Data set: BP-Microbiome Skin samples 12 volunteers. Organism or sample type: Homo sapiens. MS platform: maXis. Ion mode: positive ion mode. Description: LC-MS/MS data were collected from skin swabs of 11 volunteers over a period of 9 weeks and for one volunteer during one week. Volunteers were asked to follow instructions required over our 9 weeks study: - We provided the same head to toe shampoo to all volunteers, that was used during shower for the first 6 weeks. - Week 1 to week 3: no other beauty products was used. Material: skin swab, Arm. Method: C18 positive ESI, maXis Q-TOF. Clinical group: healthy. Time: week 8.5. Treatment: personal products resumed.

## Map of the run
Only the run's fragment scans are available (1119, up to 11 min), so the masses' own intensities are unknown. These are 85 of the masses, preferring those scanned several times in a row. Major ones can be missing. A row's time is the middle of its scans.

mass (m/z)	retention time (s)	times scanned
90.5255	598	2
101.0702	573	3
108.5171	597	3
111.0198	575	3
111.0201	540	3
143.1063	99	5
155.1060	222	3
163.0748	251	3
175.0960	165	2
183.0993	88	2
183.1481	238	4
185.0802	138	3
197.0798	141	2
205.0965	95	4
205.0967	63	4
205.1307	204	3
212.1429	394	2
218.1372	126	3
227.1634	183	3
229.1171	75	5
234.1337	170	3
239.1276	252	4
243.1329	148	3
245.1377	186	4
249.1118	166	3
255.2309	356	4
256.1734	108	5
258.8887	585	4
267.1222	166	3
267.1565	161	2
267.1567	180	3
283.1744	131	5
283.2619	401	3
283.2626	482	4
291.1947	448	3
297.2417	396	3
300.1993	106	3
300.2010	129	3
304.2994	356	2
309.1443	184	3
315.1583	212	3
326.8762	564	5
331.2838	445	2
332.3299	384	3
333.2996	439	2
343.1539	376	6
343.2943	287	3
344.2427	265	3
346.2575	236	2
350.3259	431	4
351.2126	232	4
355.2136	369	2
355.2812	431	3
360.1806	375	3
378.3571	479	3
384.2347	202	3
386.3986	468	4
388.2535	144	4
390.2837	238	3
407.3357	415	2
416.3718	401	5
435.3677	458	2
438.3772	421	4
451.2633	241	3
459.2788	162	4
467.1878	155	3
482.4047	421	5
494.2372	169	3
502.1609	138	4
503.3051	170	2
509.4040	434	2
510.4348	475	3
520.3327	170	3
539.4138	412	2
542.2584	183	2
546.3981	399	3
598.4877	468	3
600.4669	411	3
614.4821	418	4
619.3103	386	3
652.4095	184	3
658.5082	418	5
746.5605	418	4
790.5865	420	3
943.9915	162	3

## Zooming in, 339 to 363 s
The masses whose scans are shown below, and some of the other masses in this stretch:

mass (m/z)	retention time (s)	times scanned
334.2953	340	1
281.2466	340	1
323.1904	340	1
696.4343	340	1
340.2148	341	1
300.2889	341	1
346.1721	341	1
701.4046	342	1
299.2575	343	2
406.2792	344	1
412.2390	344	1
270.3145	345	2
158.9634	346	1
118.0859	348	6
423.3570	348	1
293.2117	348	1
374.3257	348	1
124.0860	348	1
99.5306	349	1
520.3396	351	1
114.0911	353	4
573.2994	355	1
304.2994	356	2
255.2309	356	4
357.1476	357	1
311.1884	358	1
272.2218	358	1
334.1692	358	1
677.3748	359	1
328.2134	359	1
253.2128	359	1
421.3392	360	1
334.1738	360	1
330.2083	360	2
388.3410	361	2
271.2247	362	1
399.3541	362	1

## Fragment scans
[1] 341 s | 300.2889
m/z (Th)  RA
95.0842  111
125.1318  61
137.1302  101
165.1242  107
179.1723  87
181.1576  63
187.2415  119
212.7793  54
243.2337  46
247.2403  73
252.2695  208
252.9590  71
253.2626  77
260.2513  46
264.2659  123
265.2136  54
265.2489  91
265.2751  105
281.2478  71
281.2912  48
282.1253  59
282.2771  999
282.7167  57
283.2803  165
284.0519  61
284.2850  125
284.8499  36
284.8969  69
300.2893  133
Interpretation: Ion C18H38NO2+, likely [M+H]+ of C18H37NO2; structure open. Estimated probability 0.89.
Peak assignments:
95.0842 C7H11+
125.1318 C9H17+
243.2337 C15H31O2+
247.2403 C18H31+
252.2695 C17H34N+
264.2659 C18H34N+
282.2771 C18H36NO+
300.2893 C18H38NO2+ (precursor)

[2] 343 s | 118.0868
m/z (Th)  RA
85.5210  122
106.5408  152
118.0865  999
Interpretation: Ion formula C5H12NO2+; adduct and structure open. This scan alone may not settle the call.

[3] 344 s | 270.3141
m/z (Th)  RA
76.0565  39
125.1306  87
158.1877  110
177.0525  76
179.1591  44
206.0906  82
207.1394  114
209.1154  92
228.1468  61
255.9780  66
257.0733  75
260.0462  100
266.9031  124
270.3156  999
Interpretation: Tentative composition C18H40N+. This scan alone may not settle the call.

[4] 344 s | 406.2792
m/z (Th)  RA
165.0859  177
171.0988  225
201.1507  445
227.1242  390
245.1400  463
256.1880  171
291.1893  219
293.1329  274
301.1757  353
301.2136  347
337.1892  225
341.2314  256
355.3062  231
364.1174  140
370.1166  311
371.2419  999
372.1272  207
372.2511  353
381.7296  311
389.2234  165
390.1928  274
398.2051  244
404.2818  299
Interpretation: Ion formula C20H40NO7+; adduct and structure open. This scan alone may not settle the call. Some main peaks are unassigned, so the spectrum may be mixed.

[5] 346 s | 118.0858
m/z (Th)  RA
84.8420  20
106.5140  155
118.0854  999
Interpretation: Tentative composition C5H12NO2+. This scan alone may not settle the call.

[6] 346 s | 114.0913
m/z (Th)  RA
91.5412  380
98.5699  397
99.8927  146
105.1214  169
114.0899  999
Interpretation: Ion formula C6H12NO+; adduct and structure open. This scan alone may not settle the call. Some main peaks are unassigned, so the spectrum may be mixed.

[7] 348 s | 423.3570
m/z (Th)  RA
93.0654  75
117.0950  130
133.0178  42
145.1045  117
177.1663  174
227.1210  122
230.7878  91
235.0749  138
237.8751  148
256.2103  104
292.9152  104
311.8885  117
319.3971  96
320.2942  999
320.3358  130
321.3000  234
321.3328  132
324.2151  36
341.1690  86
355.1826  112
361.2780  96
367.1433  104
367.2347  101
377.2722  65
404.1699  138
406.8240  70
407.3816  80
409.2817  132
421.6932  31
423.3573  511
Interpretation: Tentative composition C25H47N2O3+. This scan alone may not settle the call.

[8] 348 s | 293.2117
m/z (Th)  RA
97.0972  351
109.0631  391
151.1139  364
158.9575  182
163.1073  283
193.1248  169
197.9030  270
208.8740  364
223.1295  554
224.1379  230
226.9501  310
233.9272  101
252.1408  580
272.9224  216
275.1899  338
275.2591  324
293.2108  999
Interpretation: Tentative composition C18H29O3+. The call may need more than this one scan. Some main peaks are unassigned, so the spectrum may be mixed.

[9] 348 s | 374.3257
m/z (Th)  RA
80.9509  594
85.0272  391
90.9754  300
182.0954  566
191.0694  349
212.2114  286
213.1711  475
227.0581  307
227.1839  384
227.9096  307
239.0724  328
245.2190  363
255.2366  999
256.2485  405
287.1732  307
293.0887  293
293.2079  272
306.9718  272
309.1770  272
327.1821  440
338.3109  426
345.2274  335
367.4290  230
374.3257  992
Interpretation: Tentative composition C21H44NO4+. This scan alone may not settle the call. Some main peaks are unassigned, so the spectrum may be mixed.

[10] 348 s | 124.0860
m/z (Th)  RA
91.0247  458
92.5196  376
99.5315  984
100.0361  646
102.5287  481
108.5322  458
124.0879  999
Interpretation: Ion formula C6H10N3+; adduct and structure open. This scan alone may not settle the call. Some main peaks are unassigned, so the spectrum may be mixed.

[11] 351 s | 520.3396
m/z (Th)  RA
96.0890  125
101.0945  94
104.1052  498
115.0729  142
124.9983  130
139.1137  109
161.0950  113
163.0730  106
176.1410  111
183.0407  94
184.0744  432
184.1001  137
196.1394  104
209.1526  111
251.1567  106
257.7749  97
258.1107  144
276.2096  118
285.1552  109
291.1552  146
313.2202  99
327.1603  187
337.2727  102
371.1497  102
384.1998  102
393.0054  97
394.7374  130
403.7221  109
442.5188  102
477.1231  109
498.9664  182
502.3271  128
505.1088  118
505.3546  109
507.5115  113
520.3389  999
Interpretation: Tentative composition C26H51NO7P+.

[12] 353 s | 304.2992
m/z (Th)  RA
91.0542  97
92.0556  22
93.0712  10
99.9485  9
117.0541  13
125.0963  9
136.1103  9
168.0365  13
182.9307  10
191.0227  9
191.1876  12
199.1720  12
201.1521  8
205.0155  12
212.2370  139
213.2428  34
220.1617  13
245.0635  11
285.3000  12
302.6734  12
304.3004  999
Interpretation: Ion formula C21H38N+; adduct and structure open. Estimated probability 0.93. Class: Benzene and substituted derivatives. This scan alone may not settle the call.
Peak assignments:
91.0542 C7H7+
93.0712 C7H9+
212.2370 C14H30N+
304.3004 C21H38N+ (precursor)

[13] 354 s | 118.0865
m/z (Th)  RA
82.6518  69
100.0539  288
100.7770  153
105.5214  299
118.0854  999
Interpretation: Tentative composition C5H12NO2+. This scan alone may not settle the call.

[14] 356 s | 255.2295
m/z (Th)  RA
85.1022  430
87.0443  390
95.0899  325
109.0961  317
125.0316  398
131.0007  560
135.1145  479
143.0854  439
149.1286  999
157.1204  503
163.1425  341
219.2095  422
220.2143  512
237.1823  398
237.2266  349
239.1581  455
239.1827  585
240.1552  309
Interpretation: Tentative composition C16H31O2+. This scan alone may not settle the call. Some main peaks are unassigned, so the spectrum may be mixed.

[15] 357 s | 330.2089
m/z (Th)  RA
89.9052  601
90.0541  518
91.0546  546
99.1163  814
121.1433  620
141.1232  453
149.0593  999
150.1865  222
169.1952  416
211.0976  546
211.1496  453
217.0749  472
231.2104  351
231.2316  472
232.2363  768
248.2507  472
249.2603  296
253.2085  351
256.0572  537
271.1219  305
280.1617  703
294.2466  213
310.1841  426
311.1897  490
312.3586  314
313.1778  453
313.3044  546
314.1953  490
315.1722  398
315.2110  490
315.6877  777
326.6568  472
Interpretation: Small ions: 169.1952 C12H25+, 99.1163 C7H15+, 91.0546 C7H7+, 90.0541 C3H8NO2+. Often a marker: 91.0546 (benzyl or tropylium); isomers are possible. No formula scored well. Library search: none.

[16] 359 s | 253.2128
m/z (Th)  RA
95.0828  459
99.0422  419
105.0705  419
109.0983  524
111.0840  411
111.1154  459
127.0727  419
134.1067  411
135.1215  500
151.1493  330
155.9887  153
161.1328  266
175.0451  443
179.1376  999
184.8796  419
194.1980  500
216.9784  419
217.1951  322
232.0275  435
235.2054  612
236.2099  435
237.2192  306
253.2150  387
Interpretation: Small ions: 111.1154 C8H15+. No formula scored well. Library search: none.

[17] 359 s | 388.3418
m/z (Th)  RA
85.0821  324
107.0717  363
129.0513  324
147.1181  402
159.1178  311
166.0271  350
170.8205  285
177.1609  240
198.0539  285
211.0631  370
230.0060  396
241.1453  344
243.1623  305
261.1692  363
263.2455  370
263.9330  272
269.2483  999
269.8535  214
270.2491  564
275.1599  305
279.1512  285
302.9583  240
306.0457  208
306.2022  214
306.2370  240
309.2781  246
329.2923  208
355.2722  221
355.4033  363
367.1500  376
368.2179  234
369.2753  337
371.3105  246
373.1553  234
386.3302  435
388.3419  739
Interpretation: Tentative composition C22H46NO4+. This scan alone may not settle the call. Some main peaks are unassigned, so the spectrum may be mixed.

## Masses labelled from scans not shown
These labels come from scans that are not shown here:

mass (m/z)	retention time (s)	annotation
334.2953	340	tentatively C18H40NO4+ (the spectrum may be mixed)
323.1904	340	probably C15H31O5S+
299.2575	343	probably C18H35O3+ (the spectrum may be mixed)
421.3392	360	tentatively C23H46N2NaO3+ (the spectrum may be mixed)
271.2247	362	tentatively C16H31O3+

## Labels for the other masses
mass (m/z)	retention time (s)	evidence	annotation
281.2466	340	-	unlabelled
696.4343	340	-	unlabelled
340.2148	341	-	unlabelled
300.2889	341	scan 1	probably C18H37NO2 [M+H]+
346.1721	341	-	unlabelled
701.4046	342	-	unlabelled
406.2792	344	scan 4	probably C20H40NO7+ (the spectrum may be mixed)
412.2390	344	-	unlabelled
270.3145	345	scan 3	tentatively C18H40N+
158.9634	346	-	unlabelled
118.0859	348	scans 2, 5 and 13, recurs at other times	probably C5H12NO2+ (perhaps background, or a peak's tail)
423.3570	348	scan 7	tentatively C25H47N2O3+
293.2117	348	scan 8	tentatively C18H29O3+ (the spectrum may be mixed)
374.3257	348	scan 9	tentatively C21H44NO4+ (the spectrum may be mixed)
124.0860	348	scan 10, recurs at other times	probably C6H10N3+ (the spectrum may be mixed) (perhaps background, or a peak's tail)
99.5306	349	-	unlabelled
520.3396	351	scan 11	tentatively C26H51NO7P+
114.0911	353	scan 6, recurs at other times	probably C6H12NO+ (the spectrum may be mixed) (perhaps background, or a peak's tail)
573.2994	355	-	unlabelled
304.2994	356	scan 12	probably C21H38N+
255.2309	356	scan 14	tentatively C16H31O2+ (the spectrum may be mixed)
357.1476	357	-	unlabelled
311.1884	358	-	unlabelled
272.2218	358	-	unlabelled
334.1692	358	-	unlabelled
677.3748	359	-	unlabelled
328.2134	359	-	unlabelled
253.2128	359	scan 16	unlabelled
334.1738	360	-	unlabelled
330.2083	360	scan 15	unlabelled
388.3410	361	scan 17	tentatively C22H46NO4+ (the spectrum may be mixed)
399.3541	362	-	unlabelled